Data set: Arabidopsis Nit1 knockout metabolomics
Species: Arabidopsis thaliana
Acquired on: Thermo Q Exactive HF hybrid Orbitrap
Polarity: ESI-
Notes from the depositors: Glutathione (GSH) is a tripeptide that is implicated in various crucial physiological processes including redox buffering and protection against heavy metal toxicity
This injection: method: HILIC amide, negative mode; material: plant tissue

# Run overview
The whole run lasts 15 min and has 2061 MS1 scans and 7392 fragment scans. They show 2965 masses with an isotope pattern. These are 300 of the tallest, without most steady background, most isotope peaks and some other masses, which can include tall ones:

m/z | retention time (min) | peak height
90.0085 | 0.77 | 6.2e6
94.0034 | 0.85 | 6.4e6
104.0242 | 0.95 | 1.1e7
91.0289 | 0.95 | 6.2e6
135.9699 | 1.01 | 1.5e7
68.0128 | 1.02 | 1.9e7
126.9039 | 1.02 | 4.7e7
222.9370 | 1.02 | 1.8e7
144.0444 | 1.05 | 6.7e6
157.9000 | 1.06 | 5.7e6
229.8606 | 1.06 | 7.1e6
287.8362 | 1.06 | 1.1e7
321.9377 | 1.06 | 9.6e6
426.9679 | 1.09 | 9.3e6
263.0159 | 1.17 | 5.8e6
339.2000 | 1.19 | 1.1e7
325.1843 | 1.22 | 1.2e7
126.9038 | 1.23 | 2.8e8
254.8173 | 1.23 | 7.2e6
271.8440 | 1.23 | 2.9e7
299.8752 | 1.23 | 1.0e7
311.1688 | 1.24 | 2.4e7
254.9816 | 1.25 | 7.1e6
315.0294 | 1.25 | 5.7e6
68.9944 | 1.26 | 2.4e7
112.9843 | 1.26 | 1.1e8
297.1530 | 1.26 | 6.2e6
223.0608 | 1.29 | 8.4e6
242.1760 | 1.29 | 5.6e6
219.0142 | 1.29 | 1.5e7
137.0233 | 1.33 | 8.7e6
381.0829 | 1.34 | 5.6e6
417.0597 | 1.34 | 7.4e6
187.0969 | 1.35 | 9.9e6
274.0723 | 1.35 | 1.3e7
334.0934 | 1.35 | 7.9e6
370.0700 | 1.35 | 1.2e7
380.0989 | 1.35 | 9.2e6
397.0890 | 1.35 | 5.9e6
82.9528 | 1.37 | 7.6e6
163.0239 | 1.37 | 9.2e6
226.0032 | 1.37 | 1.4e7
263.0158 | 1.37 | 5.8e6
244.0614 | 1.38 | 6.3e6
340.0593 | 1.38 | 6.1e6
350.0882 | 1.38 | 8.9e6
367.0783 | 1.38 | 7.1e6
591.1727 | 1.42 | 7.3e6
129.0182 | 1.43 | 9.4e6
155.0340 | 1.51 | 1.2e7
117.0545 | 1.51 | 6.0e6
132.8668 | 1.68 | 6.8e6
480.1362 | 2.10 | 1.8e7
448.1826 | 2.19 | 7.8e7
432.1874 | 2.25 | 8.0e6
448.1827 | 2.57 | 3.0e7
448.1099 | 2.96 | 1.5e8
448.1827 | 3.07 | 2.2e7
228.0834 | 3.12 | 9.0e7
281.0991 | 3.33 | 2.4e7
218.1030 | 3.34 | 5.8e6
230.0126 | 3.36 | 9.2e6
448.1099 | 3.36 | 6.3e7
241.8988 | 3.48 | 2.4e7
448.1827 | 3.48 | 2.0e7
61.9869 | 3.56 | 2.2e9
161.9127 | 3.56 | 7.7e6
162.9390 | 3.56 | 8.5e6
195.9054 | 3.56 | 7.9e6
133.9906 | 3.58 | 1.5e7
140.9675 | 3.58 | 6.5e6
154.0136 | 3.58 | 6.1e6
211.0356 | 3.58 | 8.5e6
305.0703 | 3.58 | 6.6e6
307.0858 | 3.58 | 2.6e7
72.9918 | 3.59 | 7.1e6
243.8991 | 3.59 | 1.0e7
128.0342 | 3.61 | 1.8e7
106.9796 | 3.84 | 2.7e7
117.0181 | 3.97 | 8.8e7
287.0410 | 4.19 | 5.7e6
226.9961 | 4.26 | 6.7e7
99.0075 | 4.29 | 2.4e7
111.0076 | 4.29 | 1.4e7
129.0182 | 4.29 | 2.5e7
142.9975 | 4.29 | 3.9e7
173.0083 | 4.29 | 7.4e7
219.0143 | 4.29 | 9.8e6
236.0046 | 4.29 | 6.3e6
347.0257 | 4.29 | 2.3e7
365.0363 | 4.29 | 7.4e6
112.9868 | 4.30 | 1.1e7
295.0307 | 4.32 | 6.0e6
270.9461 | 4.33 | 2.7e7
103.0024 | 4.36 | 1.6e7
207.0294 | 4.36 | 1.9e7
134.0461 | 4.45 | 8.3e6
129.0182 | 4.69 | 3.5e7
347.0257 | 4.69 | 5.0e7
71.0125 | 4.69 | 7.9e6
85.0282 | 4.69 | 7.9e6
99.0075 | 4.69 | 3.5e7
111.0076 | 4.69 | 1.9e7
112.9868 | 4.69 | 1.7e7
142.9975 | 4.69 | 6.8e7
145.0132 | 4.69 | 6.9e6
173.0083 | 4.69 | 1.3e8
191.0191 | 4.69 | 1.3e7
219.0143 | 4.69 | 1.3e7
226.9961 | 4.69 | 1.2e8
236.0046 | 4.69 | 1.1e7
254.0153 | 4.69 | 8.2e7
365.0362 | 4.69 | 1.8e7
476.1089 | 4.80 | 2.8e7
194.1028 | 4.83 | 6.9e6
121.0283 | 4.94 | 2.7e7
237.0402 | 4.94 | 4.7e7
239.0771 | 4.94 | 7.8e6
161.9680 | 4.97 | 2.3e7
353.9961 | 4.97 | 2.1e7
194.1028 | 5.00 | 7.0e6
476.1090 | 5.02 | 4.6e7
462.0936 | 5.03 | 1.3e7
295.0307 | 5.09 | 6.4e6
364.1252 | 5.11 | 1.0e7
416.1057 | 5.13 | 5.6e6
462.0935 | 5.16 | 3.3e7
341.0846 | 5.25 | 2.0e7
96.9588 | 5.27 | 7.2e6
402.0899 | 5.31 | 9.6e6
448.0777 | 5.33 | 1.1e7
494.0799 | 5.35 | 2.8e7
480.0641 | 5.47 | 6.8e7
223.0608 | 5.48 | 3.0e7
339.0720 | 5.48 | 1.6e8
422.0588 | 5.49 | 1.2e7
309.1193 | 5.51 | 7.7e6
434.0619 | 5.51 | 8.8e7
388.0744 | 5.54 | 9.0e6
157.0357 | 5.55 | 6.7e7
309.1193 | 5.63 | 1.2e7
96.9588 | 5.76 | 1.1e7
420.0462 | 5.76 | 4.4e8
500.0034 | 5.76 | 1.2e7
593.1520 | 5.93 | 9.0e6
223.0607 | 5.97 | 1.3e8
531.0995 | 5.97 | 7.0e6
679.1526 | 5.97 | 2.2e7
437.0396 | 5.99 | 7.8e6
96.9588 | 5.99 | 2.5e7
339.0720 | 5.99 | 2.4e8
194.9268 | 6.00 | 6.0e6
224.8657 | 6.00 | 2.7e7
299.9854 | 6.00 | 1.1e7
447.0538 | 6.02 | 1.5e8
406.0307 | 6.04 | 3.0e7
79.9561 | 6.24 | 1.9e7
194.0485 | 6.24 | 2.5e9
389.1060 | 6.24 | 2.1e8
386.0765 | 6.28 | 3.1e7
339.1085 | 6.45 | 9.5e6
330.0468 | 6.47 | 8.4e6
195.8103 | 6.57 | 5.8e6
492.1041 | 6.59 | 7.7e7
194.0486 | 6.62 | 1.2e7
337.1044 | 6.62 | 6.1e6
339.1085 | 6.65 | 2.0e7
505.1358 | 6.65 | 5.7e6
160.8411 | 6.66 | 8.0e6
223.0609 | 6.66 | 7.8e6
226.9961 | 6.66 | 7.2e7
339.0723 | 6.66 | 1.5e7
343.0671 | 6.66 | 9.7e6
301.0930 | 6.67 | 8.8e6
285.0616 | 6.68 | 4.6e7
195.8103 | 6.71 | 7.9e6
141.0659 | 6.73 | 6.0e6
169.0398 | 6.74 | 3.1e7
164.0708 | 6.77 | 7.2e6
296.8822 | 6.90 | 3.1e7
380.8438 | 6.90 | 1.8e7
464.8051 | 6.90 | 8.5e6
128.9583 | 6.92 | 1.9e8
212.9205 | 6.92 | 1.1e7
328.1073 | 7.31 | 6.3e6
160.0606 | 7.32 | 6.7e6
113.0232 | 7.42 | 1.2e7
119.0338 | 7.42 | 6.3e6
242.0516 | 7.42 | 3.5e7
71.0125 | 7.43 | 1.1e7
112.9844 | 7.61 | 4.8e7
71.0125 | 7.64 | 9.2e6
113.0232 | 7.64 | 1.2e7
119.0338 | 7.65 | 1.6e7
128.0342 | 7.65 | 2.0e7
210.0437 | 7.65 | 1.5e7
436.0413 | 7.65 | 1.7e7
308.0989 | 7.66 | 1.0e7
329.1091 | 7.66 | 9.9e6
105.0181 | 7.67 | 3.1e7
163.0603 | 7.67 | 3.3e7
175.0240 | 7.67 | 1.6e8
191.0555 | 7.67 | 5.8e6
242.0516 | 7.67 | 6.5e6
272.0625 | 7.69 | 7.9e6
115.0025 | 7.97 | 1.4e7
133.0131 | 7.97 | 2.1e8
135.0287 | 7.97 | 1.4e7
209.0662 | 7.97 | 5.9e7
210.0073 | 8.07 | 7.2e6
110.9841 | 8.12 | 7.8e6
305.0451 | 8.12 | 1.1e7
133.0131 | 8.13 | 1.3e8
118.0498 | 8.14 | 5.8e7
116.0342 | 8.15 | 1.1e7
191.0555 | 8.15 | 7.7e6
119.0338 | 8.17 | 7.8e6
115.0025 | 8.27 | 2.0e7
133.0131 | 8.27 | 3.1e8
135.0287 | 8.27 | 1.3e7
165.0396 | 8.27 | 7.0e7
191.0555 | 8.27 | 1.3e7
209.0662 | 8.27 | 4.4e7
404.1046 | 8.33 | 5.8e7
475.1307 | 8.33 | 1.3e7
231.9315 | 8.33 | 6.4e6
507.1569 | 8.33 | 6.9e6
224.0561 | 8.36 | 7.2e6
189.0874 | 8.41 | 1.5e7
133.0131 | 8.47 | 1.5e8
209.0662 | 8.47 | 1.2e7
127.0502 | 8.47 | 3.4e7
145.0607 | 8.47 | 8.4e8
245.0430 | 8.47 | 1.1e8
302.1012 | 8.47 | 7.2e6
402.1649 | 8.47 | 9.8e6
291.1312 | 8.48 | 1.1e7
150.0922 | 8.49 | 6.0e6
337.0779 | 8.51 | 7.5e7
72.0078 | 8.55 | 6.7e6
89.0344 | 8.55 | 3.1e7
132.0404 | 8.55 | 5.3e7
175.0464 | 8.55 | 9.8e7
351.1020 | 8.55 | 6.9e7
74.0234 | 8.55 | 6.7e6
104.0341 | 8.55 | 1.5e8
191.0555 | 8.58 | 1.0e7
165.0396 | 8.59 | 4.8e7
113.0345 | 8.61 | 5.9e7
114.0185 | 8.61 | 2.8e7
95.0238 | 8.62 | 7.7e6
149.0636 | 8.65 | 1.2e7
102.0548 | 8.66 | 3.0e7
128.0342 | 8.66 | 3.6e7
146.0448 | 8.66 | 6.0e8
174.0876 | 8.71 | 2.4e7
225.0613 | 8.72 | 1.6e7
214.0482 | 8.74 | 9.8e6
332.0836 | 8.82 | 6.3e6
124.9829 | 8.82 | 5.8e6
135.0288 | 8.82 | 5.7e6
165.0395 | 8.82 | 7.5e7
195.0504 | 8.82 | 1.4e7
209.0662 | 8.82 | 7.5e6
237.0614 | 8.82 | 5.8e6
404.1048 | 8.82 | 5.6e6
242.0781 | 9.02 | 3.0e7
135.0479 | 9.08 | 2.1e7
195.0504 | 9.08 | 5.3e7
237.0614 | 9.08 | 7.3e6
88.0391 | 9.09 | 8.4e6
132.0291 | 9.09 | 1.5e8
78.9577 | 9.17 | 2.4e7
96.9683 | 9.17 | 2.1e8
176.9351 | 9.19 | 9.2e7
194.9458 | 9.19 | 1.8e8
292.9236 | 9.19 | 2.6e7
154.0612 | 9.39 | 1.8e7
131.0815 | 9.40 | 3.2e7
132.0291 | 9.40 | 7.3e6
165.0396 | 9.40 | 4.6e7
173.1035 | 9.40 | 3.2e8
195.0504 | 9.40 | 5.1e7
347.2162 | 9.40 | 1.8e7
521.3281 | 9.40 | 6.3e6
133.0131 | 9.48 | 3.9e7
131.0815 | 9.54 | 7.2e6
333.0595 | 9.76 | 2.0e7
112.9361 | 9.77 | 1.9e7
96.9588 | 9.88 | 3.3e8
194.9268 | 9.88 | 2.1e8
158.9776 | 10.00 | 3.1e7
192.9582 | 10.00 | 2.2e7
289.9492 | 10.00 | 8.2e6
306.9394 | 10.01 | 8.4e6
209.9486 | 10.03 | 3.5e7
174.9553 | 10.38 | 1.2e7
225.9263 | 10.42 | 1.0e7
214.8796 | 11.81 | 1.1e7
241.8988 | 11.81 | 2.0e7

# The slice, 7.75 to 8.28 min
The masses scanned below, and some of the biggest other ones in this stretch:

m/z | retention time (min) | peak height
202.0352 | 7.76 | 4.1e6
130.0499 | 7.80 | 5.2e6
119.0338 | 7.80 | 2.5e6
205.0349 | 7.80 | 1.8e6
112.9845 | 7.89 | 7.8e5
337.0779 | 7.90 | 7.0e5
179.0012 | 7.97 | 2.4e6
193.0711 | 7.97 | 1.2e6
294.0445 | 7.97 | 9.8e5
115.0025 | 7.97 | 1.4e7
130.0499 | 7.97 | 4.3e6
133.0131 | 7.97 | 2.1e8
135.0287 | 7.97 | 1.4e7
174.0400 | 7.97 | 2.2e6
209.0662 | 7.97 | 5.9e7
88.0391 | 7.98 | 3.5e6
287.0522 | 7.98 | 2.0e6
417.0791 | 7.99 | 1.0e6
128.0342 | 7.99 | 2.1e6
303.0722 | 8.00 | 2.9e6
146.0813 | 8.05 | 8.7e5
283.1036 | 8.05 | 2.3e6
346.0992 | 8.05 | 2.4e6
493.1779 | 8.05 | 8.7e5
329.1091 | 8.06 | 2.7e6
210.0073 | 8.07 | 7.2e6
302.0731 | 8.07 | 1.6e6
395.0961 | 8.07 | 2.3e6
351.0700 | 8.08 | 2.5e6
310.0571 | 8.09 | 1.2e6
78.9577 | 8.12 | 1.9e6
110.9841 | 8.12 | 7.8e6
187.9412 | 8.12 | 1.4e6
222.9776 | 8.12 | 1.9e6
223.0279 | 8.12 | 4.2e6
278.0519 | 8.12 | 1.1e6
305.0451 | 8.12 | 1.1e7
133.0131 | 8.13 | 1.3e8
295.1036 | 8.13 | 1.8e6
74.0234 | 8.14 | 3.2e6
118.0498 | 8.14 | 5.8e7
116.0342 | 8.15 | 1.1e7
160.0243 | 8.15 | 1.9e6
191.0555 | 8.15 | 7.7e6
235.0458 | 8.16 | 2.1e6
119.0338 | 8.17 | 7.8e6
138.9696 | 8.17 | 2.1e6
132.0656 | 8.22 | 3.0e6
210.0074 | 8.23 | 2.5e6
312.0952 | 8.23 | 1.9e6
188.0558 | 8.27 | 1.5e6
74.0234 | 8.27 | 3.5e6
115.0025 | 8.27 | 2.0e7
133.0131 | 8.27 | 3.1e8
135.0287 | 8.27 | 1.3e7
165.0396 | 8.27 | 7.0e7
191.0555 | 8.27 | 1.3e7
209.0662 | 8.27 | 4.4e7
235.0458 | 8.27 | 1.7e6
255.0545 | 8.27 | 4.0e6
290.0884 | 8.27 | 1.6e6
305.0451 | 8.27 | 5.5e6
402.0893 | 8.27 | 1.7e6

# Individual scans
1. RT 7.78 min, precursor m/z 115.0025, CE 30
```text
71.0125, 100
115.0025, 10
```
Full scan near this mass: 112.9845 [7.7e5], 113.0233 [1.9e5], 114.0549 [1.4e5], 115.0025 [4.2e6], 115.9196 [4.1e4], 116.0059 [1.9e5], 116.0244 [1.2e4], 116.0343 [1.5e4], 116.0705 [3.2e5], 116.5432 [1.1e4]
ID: C4H3O4-; most likely C4H4O4 as [M-H]-. No structure assigned. This scan alone may not settle the call.
Possible structures for C4H4O4 [M-H]- (probability): Fumaric acid, O=C(O)C=CC(=O)O 33% | 3-hydroxy-4-oxobut-2-enoic acid, O=CC(O)=CC(=O)O 3% | 2-methyl-3-oxooxirane-2-carboxylic acid, CC1(C(=O)O)OC1=O 3% | not listed 61%
Peaks: m/z 71.0125 C3H3O2- | m/z 115.0025 C4H3O4- precursor

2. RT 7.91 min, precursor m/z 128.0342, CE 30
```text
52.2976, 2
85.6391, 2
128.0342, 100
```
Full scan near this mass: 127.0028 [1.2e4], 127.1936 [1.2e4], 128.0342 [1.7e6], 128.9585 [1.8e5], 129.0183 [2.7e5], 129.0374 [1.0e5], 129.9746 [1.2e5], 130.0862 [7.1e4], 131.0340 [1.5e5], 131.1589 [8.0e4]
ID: Tentative composition C5H6NO3-. This scan alone may not settle the call.

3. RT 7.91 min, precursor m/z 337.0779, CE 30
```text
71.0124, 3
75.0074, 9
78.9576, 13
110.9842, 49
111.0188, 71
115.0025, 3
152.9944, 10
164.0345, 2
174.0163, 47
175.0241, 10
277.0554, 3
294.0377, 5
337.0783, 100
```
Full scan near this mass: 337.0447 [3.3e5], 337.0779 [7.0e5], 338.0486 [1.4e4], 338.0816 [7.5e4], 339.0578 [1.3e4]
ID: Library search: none. Ranked ion formulas (unconfirmed): C11H18N2O8P- 0.23. Losses from the precursor: C6H10O5 to 175.0241. Low-mass fragments fit 75.0074 C2H3O3-.

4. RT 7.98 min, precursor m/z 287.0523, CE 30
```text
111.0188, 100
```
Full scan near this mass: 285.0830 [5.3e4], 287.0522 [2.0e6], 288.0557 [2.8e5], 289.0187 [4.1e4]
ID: Tentative composition C10H11N2O8-. This scan alone may not settle the call.
Peaks: m/z 111.0188 C4H3N2O2-

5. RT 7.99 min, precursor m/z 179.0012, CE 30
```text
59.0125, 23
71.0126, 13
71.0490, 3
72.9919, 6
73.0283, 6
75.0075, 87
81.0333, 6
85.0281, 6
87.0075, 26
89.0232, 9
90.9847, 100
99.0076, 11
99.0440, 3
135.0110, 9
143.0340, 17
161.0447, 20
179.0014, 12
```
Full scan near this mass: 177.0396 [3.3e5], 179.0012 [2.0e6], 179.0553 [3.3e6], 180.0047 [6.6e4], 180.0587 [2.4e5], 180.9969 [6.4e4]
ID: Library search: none. Ranked ion formulas (unconfirmed): C5H7O5S- 0.93. If right, neutral C5H8O5S, [M-H]-. If C5H7O5S-: fragments: 135.0110 C4H7O3S-, 99.0076 C4H3O3-, 90.9847 C2H3O2S-, 89.0232 C3H5O3-, 87.0075 C3H3O3-, 85.0281 C4H5O2-, 81.0333 C5H5O-, 75.0075 C2H3O3-, 73.0283 C3H5O2-, 72.9919 C2HO3-, 71.0126 C3H3O2-, 59.0125 C2H3O2-. The spectrum may be mixed.

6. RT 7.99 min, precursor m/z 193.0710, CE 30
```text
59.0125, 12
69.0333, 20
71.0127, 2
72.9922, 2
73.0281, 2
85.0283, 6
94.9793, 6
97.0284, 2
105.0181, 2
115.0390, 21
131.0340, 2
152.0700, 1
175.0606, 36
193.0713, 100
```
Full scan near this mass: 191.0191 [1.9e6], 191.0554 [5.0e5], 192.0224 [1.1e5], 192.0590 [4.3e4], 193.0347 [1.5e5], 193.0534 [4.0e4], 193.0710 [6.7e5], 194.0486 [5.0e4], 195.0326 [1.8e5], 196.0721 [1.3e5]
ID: Tentative composition C7H13O6-.
Possible structures for C7H14O6 [M-H]- (probability): 2,4,6,7-tetrahydroxyheptanoic acid, O=C(O)C(O)CC(O)CC(O)CO 28% | 3,5,6,7-tetrahydroxyheptanoic acid, O=C(O)CC(O)CC(O)C(O)CO 9% | 4,5,6,7-tetrahydroxyheptanoic acid, O=C(O)CCC(O)C(O)C(O)CO 8% | 2,5,6,7-tetrahydroxyheptanoic acid, O=C(O)C(O)CCC(O)C(O)CO 6% | 2,3,4,6-tetrahydroxy-5-methylhexanoic acid, CC(CO)C(O)C(O)C(O)C(=O)O 3% | not listed 46%
Peaks: m/z 59.0125 C2H3O2- | m/z 69.0333 C4H5O- | m/z 71.0127 C3H3O2- | m/z 72.9922 C2HO3- | m/z 73.0281 C3H5O2- | m/z 85.0283 C4H5O2- | m/z 97.0284 C5H5O2- | m/z 105.0181 C3H5O4- | m/z 115.0390 C5H7O3- | m/z 131.0340 C5H7O4- | m/z 175.0606 C7H11O5- | m/z 193.0713 C7H13O6- precursor

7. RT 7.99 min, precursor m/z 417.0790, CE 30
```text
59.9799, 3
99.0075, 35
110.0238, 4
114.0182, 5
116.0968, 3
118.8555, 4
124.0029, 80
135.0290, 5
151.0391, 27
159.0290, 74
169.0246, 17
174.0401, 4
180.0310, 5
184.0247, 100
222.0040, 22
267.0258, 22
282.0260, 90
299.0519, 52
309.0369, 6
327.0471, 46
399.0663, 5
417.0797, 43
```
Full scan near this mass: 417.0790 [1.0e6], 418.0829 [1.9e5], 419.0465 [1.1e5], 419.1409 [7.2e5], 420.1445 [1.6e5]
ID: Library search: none. Ranked ion formulas (unconfirmed): C16H21N2O7S2- 0.13.

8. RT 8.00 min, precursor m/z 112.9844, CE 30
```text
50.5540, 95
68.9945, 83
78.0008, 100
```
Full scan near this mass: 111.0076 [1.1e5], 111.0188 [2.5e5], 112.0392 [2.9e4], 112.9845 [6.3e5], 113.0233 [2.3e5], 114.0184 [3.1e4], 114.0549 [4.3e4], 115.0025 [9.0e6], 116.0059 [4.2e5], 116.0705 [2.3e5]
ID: Composition C2F3O2-; not identified further. This scan alone may not settle the call. Some main peaks are unassigned, so the spectrum may be mixed.

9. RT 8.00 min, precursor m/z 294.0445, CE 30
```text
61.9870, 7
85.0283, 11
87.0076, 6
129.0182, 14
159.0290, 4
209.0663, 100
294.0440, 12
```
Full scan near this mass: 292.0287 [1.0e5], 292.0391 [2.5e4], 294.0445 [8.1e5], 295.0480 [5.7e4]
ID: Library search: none. Ranked ion formulas (unconfirmed): C13H12NO5S- 0.82. If right, neutral C13H13NO5S, [M-H]-. If C13H12NO5S-: peaks explained: 129.0182 C5H5O4-, 87.0076 C3H3O3-, 85.0283 C4H5O2-.

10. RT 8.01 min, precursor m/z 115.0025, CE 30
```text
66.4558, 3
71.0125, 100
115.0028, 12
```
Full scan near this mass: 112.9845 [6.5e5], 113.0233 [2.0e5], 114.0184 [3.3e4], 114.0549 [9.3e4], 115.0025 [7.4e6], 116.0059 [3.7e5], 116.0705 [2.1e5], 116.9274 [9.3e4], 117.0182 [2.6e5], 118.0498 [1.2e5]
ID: C4H3O4-; most likely C4H4O4 as [M-H]-. No structure assigned. This scan alone may not settle the call.
Possible structures for C4H4O4 [M-H]- (probability): Fumaric acid, O=C(O)C=CC(=O)O 33% | 2-oxooxetane-3-carboxylic acid, O=C(O)C1COC1=O 5% | 3-hydroxy-4-oxobut-2-enoic acid, O=CC(O)=CC(=O)O 3% | not listed 59%
Peaks: m/z 71.0125 C3H3O2- | m/z 115.0028 C4H3O4- precursor

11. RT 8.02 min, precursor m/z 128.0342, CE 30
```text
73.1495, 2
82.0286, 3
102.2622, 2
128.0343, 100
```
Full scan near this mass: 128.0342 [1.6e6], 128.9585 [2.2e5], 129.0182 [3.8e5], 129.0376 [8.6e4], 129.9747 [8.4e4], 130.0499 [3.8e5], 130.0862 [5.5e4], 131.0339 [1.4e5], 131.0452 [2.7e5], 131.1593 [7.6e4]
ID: Composition C5H6NO3-; not identified further. This scan alone may not settle the call.

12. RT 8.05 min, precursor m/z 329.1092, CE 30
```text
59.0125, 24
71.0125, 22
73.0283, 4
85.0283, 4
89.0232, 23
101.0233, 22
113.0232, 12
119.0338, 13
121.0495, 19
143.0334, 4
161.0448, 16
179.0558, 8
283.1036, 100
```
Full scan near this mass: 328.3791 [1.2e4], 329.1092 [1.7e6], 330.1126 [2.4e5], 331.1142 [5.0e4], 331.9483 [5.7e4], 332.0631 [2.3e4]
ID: Composition C11H21O11-; not identified further.
Peaks: m/z 59.0125 C2H3O2- | m/z 71.0125 C3H3O2- | m/z 73.0283 C3H5O2- | m/z 85.0283 C4H5O2- | m/z 89.0232 C3H5O3- | m/z 101.0233 C4H5O3- | m/z 113.0232 C5H5O3- | m/z 119.0338 C4H7O4- | m/z 121.0495 C4H9O4- | m/z 161.0448 C6H9O5- | m/z 179.0558 C6H11O6-

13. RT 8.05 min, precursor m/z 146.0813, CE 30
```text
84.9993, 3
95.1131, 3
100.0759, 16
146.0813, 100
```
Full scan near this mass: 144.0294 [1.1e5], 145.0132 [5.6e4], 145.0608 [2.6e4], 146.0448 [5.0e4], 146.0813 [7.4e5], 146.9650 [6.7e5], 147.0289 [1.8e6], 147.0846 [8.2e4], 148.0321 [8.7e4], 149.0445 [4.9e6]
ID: Tentative composition C6H12NO3-.
Peaks: m/z 100.0759 C5H10NO- | m/z 146.0813 C6H12NO3- precursor

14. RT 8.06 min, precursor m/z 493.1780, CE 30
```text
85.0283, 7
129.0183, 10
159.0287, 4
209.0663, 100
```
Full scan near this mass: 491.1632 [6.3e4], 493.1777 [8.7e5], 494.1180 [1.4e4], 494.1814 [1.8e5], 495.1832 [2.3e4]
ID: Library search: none. Ranked ion formulas (unconfirmed): C18H29N4O12- 0.16.

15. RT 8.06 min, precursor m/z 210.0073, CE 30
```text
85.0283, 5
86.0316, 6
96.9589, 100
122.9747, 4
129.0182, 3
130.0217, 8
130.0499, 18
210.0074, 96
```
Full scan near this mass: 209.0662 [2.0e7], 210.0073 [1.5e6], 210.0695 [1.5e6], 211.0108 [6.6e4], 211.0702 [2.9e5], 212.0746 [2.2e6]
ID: C5H8NO6S-; most likely C5H9NO6S as [M-H]-. No structure assigned. The spectrum may be mixed.
Peaks: m/z 85.0283 C4H5O2- | m/z 96.9589 HO4S- | m/z 130.0499 C5H8NO3- | m/z 210.0074 C5H8NO6S- precursor

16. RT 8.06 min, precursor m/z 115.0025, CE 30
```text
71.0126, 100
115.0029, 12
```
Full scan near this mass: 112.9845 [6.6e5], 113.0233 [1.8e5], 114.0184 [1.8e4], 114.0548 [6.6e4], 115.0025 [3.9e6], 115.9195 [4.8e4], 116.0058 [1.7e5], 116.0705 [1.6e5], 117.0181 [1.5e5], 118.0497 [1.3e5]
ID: Likely Malic acid, O=C(O)CC(O)C(=O)O (C4H6O5, [M-H-H2O]-). Another ion of the same compound would help confirm this.
Peaks: m/z 71.0126 C3H3O2- | m/z 115.0029 C4H3O4- precursor

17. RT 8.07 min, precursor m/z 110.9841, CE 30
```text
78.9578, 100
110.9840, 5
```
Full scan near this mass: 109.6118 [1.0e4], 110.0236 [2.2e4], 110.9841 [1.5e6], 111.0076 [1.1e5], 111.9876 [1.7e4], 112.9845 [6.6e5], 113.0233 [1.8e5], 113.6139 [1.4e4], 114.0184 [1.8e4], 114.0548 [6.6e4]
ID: [M-H]- of CH5O4P; best candidate, uncertain: Methyl dihydrogen phosphate, COP(=O)(O)O. This scan alone may not settle the call.
Possible structures for CH5O4P [M-H]- (probability): Methyl dihydrogen phosphate, COP(=O)(O)O 69% | not listed 31%
Peaks: m/z 78.9578 O3P- | m/z 110.9840 CH4O4P- precursor

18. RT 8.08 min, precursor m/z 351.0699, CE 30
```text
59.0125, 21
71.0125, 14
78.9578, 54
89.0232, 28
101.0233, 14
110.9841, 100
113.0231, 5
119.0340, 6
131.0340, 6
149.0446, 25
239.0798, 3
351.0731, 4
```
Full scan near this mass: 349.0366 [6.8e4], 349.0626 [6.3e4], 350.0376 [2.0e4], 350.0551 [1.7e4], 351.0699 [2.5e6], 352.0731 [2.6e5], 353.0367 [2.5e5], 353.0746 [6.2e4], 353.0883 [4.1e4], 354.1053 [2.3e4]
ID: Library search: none. Ranked ion formulas (unconfirmed): C9H20O12P- 0.57; C10H16N4O8P- 0.42. If right, neutral C9H21O12P, [M-H]-. If C9H20O12P-: assigned product ions: 149.0446 C5H9O5-, 131.0340 C5H7O4-, 119.0340 C4H7O4-, 113.0231 C5H5O3-, 110.9841 CH4O4P-, 101.0233 C4H5O3-, 89.0232 C3H5O3-, 78.9578 O3P-, 71.0125 C3H3O2-, 59.0125 C2H3O2-.

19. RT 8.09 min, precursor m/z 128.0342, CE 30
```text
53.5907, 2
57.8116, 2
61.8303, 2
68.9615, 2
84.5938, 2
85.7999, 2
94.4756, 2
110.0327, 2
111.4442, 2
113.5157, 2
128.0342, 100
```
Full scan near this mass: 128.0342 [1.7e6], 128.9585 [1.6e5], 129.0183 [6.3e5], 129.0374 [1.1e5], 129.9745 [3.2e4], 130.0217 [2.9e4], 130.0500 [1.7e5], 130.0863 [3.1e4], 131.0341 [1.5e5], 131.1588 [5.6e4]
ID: Tentative composition C5H6NO3-. This scan alone may not settle the call.

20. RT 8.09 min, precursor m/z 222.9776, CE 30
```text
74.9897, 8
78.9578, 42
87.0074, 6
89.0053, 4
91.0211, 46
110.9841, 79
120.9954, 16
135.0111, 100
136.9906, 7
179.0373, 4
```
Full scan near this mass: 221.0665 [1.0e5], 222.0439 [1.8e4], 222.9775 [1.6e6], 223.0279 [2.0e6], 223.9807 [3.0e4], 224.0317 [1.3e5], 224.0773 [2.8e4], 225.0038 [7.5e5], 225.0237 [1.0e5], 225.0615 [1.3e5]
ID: Composition C2H9O8P2-; not identified further. Some main peaks are unassigned, so the spectrum may be mixed. The spectrum may be mixed.

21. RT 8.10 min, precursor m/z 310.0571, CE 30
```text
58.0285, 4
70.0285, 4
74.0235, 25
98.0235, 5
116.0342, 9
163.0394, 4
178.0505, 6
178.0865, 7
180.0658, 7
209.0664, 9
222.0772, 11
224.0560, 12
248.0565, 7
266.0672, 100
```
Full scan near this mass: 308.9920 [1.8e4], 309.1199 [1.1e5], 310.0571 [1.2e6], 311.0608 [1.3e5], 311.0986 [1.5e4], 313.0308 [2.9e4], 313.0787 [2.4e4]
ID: C13H12NO8-; most likely C13H13NO8 as [M-H]-. No structure assigned.

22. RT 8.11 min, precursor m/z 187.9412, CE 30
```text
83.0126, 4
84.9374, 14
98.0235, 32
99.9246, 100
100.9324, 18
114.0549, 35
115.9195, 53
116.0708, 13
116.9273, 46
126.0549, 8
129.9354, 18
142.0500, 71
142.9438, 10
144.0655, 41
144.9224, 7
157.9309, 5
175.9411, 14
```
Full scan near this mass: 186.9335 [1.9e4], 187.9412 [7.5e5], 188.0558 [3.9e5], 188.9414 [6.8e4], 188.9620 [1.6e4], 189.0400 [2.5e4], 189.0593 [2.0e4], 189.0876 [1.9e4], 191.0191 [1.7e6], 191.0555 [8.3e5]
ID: Likely inorganic or metal-containing ion.

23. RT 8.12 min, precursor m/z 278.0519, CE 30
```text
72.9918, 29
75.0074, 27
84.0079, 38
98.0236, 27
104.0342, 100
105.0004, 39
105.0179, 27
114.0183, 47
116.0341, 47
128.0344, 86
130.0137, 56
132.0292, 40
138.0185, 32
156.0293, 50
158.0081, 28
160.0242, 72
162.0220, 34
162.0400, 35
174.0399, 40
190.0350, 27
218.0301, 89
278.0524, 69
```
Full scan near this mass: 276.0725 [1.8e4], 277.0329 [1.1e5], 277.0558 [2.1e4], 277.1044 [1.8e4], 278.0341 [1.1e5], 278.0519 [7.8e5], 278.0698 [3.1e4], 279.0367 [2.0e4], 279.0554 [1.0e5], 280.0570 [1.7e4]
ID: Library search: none. Ranked ion formulas (unconfirmed): C9H12NO9- 0.76; C10H16NO4S2- 0.19. If C9H12NO9-: fragment formulas: 218.0301 C7H8NO7-, 190.0350 C6H8NO6-, 174.0399 C6H8NO5-, 162.0400 C5H8NO5-, 160.0242 C5H6NO5-, 158.0081 C5H4NO5-, 156.0293 C6H6NO4-, 138.0185 C6H4NO3-, 132.0292 C4H6NO4-, 130.0137 C4H4NO4-, 128.0344 C5H6NO3-, 116.0341 C4H6NO3-, 114.0183 C4H4NO3-, 105.0179 C3H5O4-, 104.0342 C3H6NO3-, 98.0236 C4H4NO2-, 84.0079 C3H2NO2-, 75.0074 C2H3O3-, 72.9918 C2HO3-. Losses from the precursor: C2H4O2 to 218.0301.

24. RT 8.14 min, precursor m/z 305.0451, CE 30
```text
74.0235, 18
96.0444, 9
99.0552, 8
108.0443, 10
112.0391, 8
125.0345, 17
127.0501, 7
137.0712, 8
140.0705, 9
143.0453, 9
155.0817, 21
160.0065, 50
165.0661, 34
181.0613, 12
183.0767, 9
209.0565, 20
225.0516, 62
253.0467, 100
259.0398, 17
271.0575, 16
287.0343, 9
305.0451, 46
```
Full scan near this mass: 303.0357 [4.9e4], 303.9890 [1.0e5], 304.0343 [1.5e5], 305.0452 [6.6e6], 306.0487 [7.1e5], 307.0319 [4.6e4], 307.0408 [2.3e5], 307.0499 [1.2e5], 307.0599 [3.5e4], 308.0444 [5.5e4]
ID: Tentative composition C10H13N2O7S-.

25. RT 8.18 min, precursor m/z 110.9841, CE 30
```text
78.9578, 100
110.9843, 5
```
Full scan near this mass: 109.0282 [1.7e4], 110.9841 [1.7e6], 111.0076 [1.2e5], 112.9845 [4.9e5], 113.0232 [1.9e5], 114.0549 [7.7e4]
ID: [M-H]- of CH5O4P; best candidate, uncertain: Methyl dihydrogen phosphate, COP(=O)(O)O. This scan alone may not settle the call.
Possible structures for CH5O4P [M-H]- (probability): Methyl dihydrogen phosphate, COP(=O)(O)O 69% | not listed 31%
Peaks: m/z 78.9578 O3P- | m/z 110.9843 CH4O4P- precursor

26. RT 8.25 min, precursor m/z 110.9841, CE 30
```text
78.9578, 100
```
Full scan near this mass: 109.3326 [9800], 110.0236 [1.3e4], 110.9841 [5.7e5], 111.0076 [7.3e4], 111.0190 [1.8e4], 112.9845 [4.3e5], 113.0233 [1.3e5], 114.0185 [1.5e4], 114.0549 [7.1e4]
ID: [M-H]- of CH5O4P; best candidate, uncertain: Methyl dihydrogen phosphate, COP(=O)(O)O. This scan alone may not settle the call.
Possible structures for CH5O4P [M-H]- (probability): Methyl dihydrogen phosphate, COP(=O)(O)O 69% | not listed 31%
Peaks: m/z 78.9578 O3P-

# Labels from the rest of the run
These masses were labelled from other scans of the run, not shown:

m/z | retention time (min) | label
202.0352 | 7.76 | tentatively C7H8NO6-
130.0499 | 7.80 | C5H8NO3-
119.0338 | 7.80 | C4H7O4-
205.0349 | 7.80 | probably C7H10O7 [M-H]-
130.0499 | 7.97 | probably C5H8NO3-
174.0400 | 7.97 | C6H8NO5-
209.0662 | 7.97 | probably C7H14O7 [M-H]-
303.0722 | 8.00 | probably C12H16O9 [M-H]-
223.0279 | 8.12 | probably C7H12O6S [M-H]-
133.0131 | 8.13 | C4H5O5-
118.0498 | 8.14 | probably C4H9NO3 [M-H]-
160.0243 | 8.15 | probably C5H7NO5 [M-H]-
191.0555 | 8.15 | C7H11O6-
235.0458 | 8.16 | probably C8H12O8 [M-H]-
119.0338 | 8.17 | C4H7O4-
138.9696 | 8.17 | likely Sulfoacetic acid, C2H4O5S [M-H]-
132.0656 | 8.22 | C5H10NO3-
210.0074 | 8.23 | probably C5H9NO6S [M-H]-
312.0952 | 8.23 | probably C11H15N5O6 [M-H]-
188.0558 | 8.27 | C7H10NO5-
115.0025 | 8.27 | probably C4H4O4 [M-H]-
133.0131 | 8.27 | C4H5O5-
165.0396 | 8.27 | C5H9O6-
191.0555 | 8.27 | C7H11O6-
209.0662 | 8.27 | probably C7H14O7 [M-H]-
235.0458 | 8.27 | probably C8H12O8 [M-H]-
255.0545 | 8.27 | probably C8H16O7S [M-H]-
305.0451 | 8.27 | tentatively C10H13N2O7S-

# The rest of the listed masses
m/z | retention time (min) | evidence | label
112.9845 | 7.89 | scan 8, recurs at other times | probably C2F3O2- (the spectrum may be mixed) (perhaps background, or a peak's tail)
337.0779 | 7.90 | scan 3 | no label
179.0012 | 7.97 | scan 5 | no label
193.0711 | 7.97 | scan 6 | tentatively C7H13O6-
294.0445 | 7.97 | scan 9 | no label
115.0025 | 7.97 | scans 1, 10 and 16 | likely Malic acid, C4H6O5 [M-H-H2O]-
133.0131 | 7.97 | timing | probably [M-H]- of the molecule that gives 115.0025 (likely Malic acid)
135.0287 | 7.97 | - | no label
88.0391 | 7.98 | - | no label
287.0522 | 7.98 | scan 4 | tentatively C10H11N2O8-
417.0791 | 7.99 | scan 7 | no label
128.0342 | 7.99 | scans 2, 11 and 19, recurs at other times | tentatively C5H6NO3- (perhaps background, or a peak's tail)
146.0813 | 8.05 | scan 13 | tentatively C6H12NO3-
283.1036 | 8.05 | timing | probably [M-H]- of the molecule that gives 329.1091 (C10H20O9)
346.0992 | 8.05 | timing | probably [M+NO3]- of the molecule that gives 329.1091 (C10H20O9)
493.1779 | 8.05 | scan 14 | no label
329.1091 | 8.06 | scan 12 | C11H21O11-, which with 283.1036 and 346.0992 fits [M+HCOO]- of C10H20O9
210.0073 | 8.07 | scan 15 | probably C5H9NO6S [M-H]- (the spectrum may be mixed)
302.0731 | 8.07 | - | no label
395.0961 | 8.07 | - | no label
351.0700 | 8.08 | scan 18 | no label
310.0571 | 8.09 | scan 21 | probably C13H13NO8 [M-H]-
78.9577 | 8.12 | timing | probably an in-source fragment of the molecule that gives 110.9841 (tentatively Methyl dihydrogen phosphate)
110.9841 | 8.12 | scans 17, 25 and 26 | tentatively Methyl dihydrogen phosphate, CH5O4P [M-H]-
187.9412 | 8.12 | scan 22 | probably an inorganic or metal-containing ion
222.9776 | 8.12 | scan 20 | probably C2H9O8P2- (the spectrum may be mixed)
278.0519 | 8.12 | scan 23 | no label
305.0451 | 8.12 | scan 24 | tentatively C10H13N2O7S-
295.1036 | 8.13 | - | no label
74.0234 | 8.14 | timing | probably an in-source fragment of the molecule that gives 305.0451 (tentatively C10H13N2O7S-)
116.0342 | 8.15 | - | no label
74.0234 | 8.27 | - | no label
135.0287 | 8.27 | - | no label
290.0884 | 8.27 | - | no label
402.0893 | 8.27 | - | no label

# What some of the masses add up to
- At 7.97 min, 2 masses probably come from one molecule, likely Malic acid (C4H6O5): 115.0025 [M-H-H2O]- and 133.0131 [M-H]-.
- At 8.06 min, 3 masses probably come from one molecule, C10H20O9: 329.1091 [M+HCOO]-, 283.1036 [M-H]- and 346.0992 [M+NO3]-.
- At 8.12 min, 2 masses probably come from one molecule, tentatively Methyl dihydrogen phosphate (CH5O4P): 110.9841 [M-H]- and 78.9577 fragment.